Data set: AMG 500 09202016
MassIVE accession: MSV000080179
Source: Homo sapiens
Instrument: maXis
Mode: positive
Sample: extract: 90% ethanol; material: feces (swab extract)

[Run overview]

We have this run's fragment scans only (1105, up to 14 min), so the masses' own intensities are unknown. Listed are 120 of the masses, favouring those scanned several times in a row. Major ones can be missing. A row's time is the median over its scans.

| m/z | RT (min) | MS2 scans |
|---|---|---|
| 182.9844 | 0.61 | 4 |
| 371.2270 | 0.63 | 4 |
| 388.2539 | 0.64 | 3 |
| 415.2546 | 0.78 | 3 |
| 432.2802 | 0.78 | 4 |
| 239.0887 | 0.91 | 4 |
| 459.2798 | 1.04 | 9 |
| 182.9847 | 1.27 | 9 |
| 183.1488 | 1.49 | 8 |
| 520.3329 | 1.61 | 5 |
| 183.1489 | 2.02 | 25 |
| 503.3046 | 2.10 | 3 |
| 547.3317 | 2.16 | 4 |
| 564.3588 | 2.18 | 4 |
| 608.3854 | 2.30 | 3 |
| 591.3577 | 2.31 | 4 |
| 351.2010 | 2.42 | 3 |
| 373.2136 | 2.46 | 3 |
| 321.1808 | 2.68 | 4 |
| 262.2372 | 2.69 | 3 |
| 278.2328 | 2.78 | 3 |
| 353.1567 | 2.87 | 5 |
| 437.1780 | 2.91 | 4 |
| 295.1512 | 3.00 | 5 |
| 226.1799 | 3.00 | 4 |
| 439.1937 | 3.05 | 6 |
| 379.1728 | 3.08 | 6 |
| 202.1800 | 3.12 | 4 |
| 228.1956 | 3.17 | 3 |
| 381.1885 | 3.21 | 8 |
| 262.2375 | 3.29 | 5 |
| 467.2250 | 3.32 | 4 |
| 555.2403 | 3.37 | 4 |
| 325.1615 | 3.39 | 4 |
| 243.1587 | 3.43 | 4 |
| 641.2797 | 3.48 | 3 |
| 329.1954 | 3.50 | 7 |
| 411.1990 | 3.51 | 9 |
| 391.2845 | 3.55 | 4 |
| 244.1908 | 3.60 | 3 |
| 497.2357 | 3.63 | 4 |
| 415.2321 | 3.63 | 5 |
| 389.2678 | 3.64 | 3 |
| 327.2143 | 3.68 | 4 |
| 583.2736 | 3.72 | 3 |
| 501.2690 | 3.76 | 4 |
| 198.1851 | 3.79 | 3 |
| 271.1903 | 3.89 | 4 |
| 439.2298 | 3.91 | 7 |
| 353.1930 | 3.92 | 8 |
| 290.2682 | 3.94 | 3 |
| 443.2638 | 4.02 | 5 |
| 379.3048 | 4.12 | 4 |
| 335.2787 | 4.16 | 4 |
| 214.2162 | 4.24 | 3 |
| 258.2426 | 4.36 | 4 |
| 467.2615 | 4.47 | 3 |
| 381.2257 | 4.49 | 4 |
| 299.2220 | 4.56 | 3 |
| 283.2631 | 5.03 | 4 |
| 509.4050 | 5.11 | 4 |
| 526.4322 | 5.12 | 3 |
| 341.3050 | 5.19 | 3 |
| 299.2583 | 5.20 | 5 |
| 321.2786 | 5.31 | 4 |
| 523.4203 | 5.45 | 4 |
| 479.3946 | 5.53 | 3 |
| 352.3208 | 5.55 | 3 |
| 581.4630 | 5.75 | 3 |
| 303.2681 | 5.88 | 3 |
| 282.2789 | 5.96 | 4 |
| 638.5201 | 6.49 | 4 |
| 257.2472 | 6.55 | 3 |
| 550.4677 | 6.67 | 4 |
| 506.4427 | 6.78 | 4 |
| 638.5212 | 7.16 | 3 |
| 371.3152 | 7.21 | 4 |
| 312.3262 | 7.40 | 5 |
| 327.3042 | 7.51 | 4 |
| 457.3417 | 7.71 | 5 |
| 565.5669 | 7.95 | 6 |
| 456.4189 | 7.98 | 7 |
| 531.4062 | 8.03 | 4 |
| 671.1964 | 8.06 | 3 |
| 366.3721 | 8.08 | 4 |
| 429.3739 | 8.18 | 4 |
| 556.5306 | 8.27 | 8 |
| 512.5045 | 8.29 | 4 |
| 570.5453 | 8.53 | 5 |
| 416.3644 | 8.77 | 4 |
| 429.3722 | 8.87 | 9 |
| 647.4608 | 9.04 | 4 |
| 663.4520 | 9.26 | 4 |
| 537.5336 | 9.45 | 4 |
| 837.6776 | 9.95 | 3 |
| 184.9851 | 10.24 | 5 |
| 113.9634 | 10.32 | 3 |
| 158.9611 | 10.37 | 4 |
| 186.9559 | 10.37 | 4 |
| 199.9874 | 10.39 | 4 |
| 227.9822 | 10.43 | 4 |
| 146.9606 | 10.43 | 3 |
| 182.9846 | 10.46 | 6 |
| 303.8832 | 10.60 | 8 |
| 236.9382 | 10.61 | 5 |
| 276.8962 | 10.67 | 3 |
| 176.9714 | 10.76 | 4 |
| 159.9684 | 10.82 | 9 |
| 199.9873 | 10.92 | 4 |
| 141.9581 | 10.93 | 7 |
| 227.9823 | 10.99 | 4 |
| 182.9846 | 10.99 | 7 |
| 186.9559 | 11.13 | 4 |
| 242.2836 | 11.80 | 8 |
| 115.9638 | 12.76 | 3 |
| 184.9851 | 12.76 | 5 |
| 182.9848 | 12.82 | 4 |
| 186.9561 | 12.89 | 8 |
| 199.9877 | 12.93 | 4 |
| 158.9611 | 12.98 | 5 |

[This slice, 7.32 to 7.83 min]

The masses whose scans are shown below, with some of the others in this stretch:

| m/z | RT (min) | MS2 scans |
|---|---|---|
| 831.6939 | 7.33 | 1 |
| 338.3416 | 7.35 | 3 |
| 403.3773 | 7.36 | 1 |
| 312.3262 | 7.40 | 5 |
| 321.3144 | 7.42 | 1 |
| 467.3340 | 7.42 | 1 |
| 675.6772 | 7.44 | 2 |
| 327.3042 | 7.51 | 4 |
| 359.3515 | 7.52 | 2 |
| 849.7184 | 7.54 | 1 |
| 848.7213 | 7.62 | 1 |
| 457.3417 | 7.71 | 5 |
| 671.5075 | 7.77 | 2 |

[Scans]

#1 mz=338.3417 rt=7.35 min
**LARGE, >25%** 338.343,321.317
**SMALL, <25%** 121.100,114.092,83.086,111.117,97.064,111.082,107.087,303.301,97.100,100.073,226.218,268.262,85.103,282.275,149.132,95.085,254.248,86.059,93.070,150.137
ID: A weak lead: FA 22:1 amide, C22H43NO, [M+H]+.

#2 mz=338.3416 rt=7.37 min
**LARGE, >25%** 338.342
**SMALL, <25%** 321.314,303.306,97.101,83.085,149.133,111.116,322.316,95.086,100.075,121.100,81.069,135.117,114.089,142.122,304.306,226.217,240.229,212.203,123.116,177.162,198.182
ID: A weak lead: FA 22:1 amide, C22H43NO, [M+H]+.
Peaks:
81.069 = C6H9+
83.085 = C6H11+
95.086 = C7H11+
97.101 = C7H13+
100.075 = C5H10NO+
111.116 = C8H15+
121.100 = C9H13+
123.116 = C9H15+
135.117 = C10H15+
142.122 = C8H16NO+
149.133 = C11H17+
177.162 = C13H21+
226.217 = C14H28NO+
303.306 = C22H39+ (loss of H2O + NH3)
321.314 = C22H41O+ (loss of NH3)
338.342 = precursor

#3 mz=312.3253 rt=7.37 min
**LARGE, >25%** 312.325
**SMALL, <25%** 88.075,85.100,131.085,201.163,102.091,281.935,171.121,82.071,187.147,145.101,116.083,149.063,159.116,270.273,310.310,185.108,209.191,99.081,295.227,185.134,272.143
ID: C20H42NO+; most likely C20H41NO as [M+H]+. No structure assigned.

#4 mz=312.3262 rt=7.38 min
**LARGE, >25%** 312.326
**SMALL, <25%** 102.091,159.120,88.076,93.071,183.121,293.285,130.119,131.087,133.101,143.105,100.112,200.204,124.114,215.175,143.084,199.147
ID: C20H42NO+; most likely C20H41NO as [M+H]+. No structure assigned.

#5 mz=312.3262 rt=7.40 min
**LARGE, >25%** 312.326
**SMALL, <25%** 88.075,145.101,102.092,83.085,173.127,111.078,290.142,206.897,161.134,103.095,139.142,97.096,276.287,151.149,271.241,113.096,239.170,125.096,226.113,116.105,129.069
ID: C20H42NO+; most likely C20H41NO as [M+H]+. No structure assigned.

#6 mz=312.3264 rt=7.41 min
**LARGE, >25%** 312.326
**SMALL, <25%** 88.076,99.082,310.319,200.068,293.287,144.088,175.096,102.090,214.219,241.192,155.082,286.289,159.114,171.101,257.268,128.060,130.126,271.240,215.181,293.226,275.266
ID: C20H42NO+; most likely C20H41NO as [M+H]+. No structure assigned.

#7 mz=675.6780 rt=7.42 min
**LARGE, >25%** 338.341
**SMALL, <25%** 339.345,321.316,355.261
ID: Elutes with scan 1, and together they fit one molecule, C22H43NO, as [M+H]+ there and [2M+H]+ here. So this ion is probably C44H87N2O2+.
Peaks:
321.316 = C22H41O+
338.341 = C22H44NO+

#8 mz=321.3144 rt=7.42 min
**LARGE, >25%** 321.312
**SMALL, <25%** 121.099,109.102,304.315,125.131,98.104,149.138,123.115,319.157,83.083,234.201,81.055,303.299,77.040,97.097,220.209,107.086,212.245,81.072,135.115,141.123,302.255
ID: Elutes with scan 1, and the two masses fit one molecule, C22H43NO, as [M+H]+ there and [M+H-NH3]+ here. The ion is then C22H41O+.

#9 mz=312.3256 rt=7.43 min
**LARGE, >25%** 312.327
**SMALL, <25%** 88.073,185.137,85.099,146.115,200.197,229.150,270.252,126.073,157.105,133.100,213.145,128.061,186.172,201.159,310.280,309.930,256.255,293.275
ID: Best ion formula, uncertain: C20H42NO+. This scan alone may not settle the call.

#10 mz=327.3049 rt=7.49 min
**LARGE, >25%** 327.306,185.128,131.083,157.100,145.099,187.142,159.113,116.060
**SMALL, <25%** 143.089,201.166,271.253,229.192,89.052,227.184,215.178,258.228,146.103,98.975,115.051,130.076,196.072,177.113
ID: Best ion formula, uncertain: C24H39+. This scan alone may not settle the call. Some main peaks are unassigned, so the spectrum may be mixed.

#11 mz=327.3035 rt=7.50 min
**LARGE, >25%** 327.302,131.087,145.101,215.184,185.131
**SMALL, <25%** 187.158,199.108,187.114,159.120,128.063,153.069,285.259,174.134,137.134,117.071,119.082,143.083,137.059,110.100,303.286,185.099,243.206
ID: Best ion formula, uncertain: C24H39+.

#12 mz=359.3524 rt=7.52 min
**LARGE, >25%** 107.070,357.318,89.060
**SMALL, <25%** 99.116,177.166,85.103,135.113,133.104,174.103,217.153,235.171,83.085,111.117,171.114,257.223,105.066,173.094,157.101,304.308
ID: Best ion formula, uncertain: C22H47O3+. This scan alone may not settle the call.
Ranked candidates for C22H46O3 [M+H]+:
2-(2-octadecoxyethoxy)ethanol, CCCCCCCCCCCCCCCCCCOCCOCCO 0.11
2-methoxy-3-octadecoxypropan-1-ol, CCCCCCCCCCCCCCCCCCOCC(CO)OC 0.10
2-[2-(16-methylheptadecoxy)ethoxy]ethanol, CC(C)CCCCCCCCCCCCCCCOCCOCCO 0.06
1-methoxy-3-octadecoxypropan-2-ol, CCCCCCCCCCCCCCCCCCOCC(O)COC 0.06
other 0.67
Peaks:
83.085 = C6H11+
99.116 = C7H15+
107.070 = C4H11O3+
111.117 = C8H15+

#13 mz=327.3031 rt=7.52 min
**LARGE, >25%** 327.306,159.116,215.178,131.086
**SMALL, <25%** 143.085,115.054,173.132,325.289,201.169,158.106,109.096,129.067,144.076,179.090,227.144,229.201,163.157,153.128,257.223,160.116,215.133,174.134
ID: Best ion formula, uncertain: C24H39+. This scan alone may not settle the call.

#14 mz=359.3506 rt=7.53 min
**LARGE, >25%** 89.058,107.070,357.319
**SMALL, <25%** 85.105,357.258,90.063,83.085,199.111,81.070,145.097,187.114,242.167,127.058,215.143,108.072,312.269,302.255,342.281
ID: Best ion formula, uncertain: C22H47O3+. This scan alone may not settle the call. Some main peaks are unassigned, so the spectrum may be mixed.

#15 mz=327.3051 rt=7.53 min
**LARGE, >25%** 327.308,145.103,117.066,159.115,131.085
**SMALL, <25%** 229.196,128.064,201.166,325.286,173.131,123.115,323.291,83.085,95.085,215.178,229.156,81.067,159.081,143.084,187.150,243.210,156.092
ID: Fragments with one fitting formula: 131.085 C10H11+, 95.085 C7H11+, 83.085 C6H11+.

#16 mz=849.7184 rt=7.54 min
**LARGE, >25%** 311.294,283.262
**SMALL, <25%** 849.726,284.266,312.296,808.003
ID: Best ion formula, uncertain: C48H98NO10+. The selected precursor is its M+1 isotope peak.

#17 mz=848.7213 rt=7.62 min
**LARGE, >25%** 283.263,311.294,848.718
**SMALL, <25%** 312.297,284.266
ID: [M+NH4]+ of C48H94O10; a weak lead is CCCCCCCCCCCCCCCCCC(=O)OCCOCCOCCOCCOCCOCCOCCOC(=O)CCCCCCCCCCCCCCC or something close to it. Likely class: Glycerolipids.
Ranked candidates for C48H94O10 [M+NH4]+:
CCCCCCCCCCCCCCCCCC(=O)OCCOCCOCCOCCOCCOCCOCCOC(=O)CCCCCCCCCCCCCCC 0.44
other 0.56
Peaks:
283.263 = C18H35O2+
311.294 = C20H39O2+
848.718 = precursor

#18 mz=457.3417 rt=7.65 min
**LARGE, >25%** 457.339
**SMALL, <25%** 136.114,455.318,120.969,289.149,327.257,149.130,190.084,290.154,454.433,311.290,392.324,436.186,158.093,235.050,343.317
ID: Best ion formula, uncertain: C24H51NaO4P+. Another ion of the same compound would help confirm this.

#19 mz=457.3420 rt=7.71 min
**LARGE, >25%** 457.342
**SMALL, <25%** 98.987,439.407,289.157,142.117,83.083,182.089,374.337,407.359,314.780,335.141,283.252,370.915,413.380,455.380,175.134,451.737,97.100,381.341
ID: Composition C24H51NaO4P+; not identified further. Another ion of the same compound would help confirm this.

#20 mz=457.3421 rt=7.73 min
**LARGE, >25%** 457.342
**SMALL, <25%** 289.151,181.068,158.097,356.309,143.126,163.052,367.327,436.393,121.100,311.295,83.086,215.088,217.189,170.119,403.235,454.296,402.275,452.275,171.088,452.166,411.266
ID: Best ion formula, uncertain: C24H51NaO4P+. Another ion of the same compound would help confirm this.

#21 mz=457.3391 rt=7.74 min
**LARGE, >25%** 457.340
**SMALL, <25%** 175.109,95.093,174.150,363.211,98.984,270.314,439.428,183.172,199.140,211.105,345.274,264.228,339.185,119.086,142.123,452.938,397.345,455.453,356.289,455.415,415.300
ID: Fragments with one fitting formula: 142.123 C8H16NO+, 119.086 C9H11+.

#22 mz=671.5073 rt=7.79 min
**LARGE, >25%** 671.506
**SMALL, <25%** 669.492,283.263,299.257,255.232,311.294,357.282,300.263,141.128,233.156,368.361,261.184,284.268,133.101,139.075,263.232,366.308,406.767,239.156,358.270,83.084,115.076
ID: Fragments with one fitting formula: 141.128 C9H17O+, 133.101 C10H13+, 115.076 C6H11O2+.

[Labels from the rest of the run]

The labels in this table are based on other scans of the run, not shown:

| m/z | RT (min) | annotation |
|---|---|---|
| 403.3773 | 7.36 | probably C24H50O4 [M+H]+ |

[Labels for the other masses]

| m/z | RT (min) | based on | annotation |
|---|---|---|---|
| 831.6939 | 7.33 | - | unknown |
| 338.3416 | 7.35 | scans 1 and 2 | tentatively FA 22:1 amide, C22H43NO [M+H]+, usually a lab contaminant |
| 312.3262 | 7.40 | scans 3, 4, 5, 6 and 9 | probably C20H41NO [M+H]+ |
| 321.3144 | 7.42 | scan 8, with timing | probably [M+H-NH3]+ of the molecule that gives 338.3416 (tentatively FA 22:1 amide), usually a lab contaminant |
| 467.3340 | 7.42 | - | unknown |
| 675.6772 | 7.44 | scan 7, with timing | probably [2M+H]+ of the molecule that gives 338.3416 (tentatively FA 22:1 amide), usually a lab contaminant |
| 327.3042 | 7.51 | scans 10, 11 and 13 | tentatively C24H39+ (the spectrum may be mixed) |
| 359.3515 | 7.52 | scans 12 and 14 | tentatively C22H47O3+ |
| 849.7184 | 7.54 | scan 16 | perhaps an isotope peak of C48H98NO10+ |
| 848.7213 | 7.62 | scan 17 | tentatively CCCCCCCCCCCCCCCCCC(=O)OCCOCCOCCOCCOCCOCCOCCOC(=O)CCCCCCCCCCCCCCC or an isomer, C48H94O10 [M+NH4]+, usually a lab contaminant |
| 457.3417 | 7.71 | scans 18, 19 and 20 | tentatively C24H51NaO4P+ |
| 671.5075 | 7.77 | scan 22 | unknown |

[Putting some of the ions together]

- At 7.35 min, 3 masses probably come from one molecule, tentatively FA 22:1 amide (C22H43NO), usually a lab contaminant: 338.3416 [M+H]+, 675.6772 [2M+H]+ and 321.3144 [M+H-NH3]+.